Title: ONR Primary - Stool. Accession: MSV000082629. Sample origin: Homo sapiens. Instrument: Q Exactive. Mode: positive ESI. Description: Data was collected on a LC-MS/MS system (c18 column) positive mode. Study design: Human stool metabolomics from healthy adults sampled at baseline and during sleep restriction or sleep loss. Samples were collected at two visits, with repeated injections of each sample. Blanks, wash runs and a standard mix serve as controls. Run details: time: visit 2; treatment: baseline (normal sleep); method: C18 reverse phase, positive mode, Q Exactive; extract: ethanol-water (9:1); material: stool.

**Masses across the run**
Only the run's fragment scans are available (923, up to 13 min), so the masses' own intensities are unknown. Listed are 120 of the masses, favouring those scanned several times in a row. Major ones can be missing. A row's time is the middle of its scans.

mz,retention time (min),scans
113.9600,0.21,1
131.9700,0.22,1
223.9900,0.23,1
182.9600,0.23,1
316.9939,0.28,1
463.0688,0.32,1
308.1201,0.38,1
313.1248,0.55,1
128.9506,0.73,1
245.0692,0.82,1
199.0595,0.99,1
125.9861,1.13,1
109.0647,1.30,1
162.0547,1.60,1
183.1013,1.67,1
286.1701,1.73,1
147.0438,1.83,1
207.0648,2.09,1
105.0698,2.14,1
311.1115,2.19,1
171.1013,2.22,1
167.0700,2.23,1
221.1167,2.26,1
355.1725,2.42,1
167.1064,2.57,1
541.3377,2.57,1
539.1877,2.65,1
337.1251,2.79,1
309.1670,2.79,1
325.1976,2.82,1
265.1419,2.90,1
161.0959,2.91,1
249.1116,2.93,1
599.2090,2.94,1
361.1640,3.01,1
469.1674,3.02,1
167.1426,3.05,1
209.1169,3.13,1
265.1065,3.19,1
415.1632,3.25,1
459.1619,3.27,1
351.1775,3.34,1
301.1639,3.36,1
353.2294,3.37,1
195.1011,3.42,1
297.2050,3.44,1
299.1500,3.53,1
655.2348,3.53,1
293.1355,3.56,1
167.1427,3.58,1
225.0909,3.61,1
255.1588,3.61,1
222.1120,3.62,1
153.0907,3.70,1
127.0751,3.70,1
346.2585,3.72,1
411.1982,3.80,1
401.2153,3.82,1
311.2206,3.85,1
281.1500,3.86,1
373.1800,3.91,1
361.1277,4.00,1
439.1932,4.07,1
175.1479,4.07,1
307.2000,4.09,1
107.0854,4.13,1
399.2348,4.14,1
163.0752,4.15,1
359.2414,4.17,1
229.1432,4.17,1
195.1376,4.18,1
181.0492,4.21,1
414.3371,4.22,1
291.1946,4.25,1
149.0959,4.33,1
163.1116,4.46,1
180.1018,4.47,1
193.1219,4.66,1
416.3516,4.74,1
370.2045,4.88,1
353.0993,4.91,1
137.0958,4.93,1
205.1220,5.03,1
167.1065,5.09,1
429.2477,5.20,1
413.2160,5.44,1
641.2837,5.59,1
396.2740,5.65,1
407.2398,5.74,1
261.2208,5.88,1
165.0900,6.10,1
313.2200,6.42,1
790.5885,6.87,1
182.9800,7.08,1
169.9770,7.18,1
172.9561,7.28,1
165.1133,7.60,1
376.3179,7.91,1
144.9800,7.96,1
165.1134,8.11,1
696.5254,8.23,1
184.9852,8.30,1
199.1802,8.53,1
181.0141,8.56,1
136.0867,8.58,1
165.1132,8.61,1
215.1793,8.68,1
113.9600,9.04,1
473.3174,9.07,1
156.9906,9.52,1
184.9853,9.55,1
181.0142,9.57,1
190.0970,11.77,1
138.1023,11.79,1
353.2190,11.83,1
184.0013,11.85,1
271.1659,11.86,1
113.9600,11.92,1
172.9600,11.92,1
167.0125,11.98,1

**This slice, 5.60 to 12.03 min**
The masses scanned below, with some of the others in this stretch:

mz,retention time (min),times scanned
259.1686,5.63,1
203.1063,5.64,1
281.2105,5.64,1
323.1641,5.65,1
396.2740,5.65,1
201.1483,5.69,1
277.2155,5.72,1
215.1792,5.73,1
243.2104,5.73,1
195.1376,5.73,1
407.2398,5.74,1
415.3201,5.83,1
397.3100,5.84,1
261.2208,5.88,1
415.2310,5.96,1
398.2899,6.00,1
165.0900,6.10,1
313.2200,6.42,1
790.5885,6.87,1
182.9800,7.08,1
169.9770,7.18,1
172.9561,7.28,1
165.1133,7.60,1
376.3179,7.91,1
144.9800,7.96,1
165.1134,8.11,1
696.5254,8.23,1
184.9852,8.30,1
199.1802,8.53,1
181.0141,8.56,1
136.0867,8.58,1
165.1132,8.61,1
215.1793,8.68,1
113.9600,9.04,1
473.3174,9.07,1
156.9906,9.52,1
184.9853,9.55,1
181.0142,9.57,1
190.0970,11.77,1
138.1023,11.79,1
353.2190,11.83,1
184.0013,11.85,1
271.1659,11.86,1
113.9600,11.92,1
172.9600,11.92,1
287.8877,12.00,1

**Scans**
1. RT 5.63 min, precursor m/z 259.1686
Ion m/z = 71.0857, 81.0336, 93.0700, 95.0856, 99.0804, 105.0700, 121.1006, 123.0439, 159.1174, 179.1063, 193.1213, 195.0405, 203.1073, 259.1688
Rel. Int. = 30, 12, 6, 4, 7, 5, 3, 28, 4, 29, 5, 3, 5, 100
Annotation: Composition C17H23O2+; not identified further.
Peaks:
  259.1688: precursor
  203.1073: C13H15O2+ (loss of C4H8)
  193.1213: C12H17O2+ (loss of C5H6)
  179.1063: C11H15O2+ (loss of C6H8)
  159.1174: C12H15+
  123.0439: C7H7O2+
  121.1006: C9H13+
  105.0700: C8H9+
  99.0804: C6H11O+
  95.0856: C7H11+
  93.0700: C7H9+
  81.0336: C5H5O+
  71.0857: C5H11+

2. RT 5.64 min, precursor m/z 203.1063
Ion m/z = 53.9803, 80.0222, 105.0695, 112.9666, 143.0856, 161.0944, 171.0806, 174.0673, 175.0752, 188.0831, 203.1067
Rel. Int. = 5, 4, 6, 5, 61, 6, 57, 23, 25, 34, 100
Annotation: Composition C13H15O2+; not identified further.
Peaks:
  203.1067: precursor
  188.0831: C12H12O2+•
  175.0752: C11H11O2+ (loss of C2H4)
  174.0673: C11H10O2+•
  171.0806: C12H11O+ (loss of CH4O)
  143.0856: C11H11+ (loss of C2H4O2)
  105.0695: C8H9+ (loss of C5H6O2)

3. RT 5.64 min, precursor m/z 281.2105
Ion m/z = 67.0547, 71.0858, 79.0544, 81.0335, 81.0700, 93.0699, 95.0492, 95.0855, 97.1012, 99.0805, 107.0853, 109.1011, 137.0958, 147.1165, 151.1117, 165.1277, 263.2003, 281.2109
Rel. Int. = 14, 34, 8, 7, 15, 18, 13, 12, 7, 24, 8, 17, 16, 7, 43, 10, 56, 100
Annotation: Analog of FA 18:3;O; mass difference -14.0157, -CH2. Formula C17H28O3, [M+H]+. Probably one CH2 fewer (demethylated form or lower homolog); the site is not known. The formula is firmer than the structure.
Peaks:
  281.2109: precursor
  263.2003: C17H27O2+ (loss of H2O)
  165.1277: C11H17O+
  151.1117: C10H15O+
  147.1165: C11H15+
  137.0958: C9H13O+
  109.1011: C8H13+
  107.0853: C8H11+
  99.0805: C6H11O+
  97.1012: C7H13+
  95.0855: C7H11+
  95.0492: C6H7O+
  93.0699: C7H9+
  81.0700: C6H9+
  81.0335: C5H5O+
  79.0544: C6H7+
  71.0858: C5H11+
  67.0547: C5H7+

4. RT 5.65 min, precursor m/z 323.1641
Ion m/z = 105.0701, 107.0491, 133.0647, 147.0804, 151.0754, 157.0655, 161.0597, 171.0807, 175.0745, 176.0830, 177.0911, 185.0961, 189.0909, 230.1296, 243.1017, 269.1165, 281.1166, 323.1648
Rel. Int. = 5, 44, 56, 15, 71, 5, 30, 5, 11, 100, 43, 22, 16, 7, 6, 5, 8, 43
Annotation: The ion is best explained as C21H23O3+.
Peaks:
  323.1648: precursor
  281.1166: C18H17O3+ (loss of C3H6)
  269.1165: C17H17O3+ (loss of C4H6)
  243.1017: C15H15O3+ (loss of C6H8)
  189.0909: C12H13O2+
  185.0961: C13H13O+
  177.0911: C11H13O2+
  176.0830: C11H12O2+•
  175.0745: C11H11O2+
  171.0807: C12H11O+
  161.0597: C10H9O2+
  157.0655: C11H9O+
  151.0754: C9H11O2+
  147.0804: C10H11O+
  133.0647: C9H9O+
  107.0491: C7H7O+
  105.0701: C8H9+

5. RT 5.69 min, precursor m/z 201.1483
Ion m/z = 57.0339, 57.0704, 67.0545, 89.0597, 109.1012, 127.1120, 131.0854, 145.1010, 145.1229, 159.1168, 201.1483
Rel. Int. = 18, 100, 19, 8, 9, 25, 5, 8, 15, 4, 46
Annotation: Composition C11H21O3+; not identified further.
Peaks:
  201.1483: precursor
  145.1229: C8H17O2+ (loss of C3H4O)
  131.0854: C10H11+
  127.1120: C8H15O+ (loss of C3H6O2)
  109.1012: C8H13+ (loss of C3H8O3)
  67.0545: C5H7+
  57.0704: C4H9+
  57.0339: C3H5O+

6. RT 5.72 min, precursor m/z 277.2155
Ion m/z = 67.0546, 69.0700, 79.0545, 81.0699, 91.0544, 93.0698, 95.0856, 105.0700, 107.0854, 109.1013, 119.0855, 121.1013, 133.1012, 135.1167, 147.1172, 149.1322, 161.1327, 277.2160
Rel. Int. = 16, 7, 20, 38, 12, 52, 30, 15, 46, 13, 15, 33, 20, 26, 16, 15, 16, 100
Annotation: Composition C18H29O2+; not identified further.
Peaks:
  277.2160: precursor
  161.1327: C12H17+
  149.1322: C11H17+
  147.1172: C11H15+
  135.1167: C10H15+
  133.1012: C10H13+
  121.1013: C9H13+
  119.0855: C9H11+
  109.1013: C8H13+
  107.0854: C8H11+
  105.0700: C8H9+
  95.0856: C7H11+
  93.0698: C7H9+
  91.0544: C7H7+
  81.0699: C6H9+
  79.0545: C6H7+
  69.0700: C5H9+
  67.0546: C5H7+

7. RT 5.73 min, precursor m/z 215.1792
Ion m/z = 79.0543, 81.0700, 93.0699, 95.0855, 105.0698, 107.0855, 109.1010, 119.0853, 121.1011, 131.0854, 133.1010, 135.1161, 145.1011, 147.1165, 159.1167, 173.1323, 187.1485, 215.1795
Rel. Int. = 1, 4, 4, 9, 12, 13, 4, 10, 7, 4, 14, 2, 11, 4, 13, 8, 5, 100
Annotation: Composition C16H23+; not identified further.
Peaks:
  215.1795: precursor
  187.1485: C14H19+ (loss of C2H4)
  173.1323: C13H17+ (loss of C3H6)
  159.1167: C12H15+ (loss of C4H8)
  147.1165: C11H15+ (loss of C5H8)
  145.1011: C11H13+ (loss of C5H10)
  135.1161: C10H15+ (loss of C6H8)
  133.1010: C10H13+ (loss of C6H10)
  131.0854: C10H11+ (loss of C6H12)
  121.1011: C9H13+ (loss of C7H10)
  119.0853: C9H11+ (loss of C7H12)
  109.1010: C8H13+
  107.0855: C8H11+
  105.0698: C8H9+
  95.0855: C7H11+
  93.0699: C7H9+
  81.0700: C6H9+
  79.0543: C6H7+

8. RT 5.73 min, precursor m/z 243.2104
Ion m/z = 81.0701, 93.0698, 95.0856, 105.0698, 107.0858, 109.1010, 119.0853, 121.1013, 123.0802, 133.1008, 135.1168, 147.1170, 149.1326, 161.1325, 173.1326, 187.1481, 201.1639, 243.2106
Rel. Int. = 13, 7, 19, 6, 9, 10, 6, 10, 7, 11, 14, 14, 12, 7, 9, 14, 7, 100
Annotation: Composition C18H27+; not identified further.
Peaks:
  243.2106: precursor
  201.1639: C15H21+ (loss of C3H6)
  187.1481: C14H19+ (loss of C4H8)
  173.1326: C13H17+ (loss of C5H10)
  161.1325: C12H17+ (loss of C6H10)
  149.1326: C11H17+ (loss of C7H10)
  147.1170: C11H15+ (loss of C7H12)
  135.1168: C10H15+
  133.1008: C10H13+
  121.1013: C9H13+
  119.0853: C9H11+
  109.1010: C8H13+
  107.0858: C8H11+
  105.0698: C8H9+
  95.0856: C7H11+
  93.0698: C7H9+
  81.0701: C6H9+

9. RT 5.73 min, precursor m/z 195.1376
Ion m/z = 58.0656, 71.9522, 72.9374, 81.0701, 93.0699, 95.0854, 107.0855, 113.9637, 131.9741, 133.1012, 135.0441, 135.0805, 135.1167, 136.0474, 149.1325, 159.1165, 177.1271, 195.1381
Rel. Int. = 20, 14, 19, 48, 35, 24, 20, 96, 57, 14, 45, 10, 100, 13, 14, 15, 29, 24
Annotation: Ion C12H19O2+, likely [M+H]+ of C12H18O2; structure open.
Peaks:
  195.1381: precursor
  177.1271: C12H17O+ (loss of H2O)
  159.1165: C12H15+ (loss of 2 H2O)
  149.1325: C11H17+ (loss of CH2O2)
  135.1167: C10H15+ (loss of C2H4O2)
  135.0805: C9H11O+ (loss of C3H8O)
  133.1012: C10H13+ (loss of C2H6O2)
  107.0855: C8H11+ (loss of C4H8O2)
  95.0854: C7H11+
  93.0699: C7H9+
  81.0701: C6H9+

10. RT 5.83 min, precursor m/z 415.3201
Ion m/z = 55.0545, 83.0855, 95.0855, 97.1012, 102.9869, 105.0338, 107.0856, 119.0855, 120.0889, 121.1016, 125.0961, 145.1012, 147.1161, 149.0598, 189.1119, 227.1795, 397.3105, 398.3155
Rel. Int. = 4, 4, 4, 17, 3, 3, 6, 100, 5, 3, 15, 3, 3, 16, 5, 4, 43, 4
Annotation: Composition C27H43O3+; not identified further. Class: Steroids and steroid derivatives.
Peaks:
  397.3105: C27H41O2+ (loss of H2O)
  227.1795: C17H23+
  149.0598: C9H9O2+
  125.0961: C8H13O+
  119.0855: C9H11+
  107.0856: C8H11+
  97.1012: C7H13+
  83.0855: C6H11+

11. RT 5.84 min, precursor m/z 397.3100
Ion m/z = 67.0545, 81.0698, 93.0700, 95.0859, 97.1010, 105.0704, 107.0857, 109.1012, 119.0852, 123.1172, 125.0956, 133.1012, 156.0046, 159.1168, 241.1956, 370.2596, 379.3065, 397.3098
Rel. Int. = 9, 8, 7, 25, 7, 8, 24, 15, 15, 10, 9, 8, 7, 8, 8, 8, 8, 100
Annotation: Best ion formula, uncertain: C27H41O2+.
Peaks:
  397.3098: precursor
  241.1956: C18H25+
  159.1168: C12H15+
  133.1012: C10H13+
  125.0956: C8H13O+
  123.1172: C9H15+
  119.0852: C9H11+
  109.1012: C8H13+
  107.0857: C8H11+
  105.0704: C8H9+
  97.1010: C7H13+
  95.0859: C7H11+
  93.0700: C7H9+
  81.0698: C6H9+
  67.0545: C5H7+

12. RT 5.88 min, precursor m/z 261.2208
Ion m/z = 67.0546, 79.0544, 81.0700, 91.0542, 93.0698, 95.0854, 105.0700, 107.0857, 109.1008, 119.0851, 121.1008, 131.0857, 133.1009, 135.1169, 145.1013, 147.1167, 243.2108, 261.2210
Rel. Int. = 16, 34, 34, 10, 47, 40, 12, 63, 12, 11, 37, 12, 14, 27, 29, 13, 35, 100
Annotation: Composition C18H29O+; not identified further.
Peaks:
  261.2210: precursor
  243.2108: C18H27+ (loss of H2O)
  147.1167: C11H15+
  145.1013: C11H13+
  135.1169: C10H15+
  133.1009: C10H13+
  131.0857: C10H11+
  121.1008: C9H13+
  119.0851: C9H11+
  109.1008: C8H13+
  107.0857: C8H11+
  105.0700: C8H9+
  95.0854: C7H11+
  93.0698: C7H9+
  91.0542: C7H7+
  81.0700: C6H9+
  79.0544: C6H7+
  67.0546: C5H7+

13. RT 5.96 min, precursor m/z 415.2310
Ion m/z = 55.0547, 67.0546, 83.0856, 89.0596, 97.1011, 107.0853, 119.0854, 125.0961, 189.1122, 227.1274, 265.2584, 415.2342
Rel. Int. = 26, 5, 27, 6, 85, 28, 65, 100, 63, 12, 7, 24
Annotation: Composition C21H35O8+; not identified further.
Peaks:
  415.2342: precursor
  227.1274: C12H19O4+
  189.1122: C9H17O4+
  125.0961: C8H13O+
  119.0854: C9H11+
  107.0853: C8H11+
  97.1011: C7H13+
  89.0596: C4H9O2+
  83.0856: C6H11+
  67.0546: C5H7+
  55.0547: C4H7+

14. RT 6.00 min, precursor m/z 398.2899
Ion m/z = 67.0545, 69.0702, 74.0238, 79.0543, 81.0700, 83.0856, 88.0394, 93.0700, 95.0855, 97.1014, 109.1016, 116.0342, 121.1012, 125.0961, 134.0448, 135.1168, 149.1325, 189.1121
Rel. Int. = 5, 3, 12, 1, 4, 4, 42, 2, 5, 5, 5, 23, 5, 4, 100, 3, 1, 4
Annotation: A weak lead: FA 18:1 amide of aspartic acid, C22H39NO5, [M+H]+.
Peaks:
  189.1121: C9H17O4+
  134.0448: C4H8NO4+
  125.0961: C8H13O+
  121.1012: C9H13+
  116.0342: C4H6NO3+
  109.1016: C8H13+
  97.1014: C7H13+
  95.0855: C7H11+
  88.0394: C3H6NO2+
  83.0856: C6H11+
  74.0238: C2H4NO2+
  67.0545: C5H7+

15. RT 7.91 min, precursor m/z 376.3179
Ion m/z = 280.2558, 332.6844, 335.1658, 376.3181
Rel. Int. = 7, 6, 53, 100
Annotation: Composition C22H43NNaO2+; not identified further. Another ion of the same compound would help confirm this.

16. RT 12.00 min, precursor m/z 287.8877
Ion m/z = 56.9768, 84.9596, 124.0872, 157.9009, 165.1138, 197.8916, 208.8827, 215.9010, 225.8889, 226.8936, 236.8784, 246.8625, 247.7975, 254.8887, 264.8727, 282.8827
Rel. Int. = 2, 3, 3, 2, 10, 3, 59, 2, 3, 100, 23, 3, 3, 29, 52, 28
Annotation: Likely inorganic or metal-containing ion.

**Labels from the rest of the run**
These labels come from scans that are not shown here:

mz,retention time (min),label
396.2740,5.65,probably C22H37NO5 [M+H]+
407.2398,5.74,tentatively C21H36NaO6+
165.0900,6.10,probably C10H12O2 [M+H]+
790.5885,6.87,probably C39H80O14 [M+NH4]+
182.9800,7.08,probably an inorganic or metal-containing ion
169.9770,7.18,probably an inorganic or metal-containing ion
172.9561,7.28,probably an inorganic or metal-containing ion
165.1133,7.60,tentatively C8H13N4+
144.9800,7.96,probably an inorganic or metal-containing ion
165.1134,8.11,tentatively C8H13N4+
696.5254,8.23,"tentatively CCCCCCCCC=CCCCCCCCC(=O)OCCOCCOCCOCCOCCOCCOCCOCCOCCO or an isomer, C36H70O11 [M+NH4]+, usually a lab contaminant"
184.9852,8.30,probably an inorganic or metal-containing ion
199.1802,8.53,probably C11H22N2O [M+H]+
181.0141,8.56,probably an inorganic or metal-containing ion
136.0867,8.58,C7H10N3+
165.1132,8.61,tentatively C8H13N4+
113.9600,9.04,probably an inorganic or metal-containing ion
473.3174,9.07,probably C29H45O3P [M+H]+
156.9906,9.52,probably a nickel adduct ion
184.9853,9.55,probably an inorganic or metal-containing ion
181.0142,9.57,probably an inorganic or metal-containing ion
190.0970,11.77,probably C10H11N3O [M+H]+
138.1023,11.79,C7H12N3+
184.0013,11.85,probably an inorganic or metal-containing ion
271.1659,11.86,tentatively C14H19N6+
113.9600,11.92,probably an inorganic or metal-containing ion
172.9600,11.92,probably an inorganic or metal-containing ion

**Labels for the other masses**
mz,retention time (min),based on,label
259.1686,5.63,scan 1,C17H23O2+
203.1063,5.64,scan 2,C13H15O2+
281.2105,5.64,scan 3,probably C17H28O3 [M+H]+
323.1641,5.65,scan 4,C21H23O3+
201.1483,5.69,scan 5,C11H21O3+
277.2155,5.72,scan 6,C18H29O2+
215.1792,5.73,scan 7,C16H23+
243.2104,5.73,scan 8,C18H27+
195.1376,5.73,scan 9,probably C12H18O2 [M+H]+
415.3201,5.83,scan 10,C27H43O3+
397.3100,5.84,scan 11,tentatively C27H41O2+
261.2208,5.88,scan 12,C18H29O+
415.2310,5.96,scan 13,C21H35O8+
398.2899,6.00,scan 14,"tentatively FA 18:1 amide of aspartic acid, C22H39NO5 [M+H]+"
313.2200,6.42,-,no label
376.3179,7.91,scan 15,probably C22H43NNaO2+
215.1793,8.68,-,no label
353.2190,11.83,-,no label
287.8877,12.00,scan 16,probably an inorganic or metal-containing ion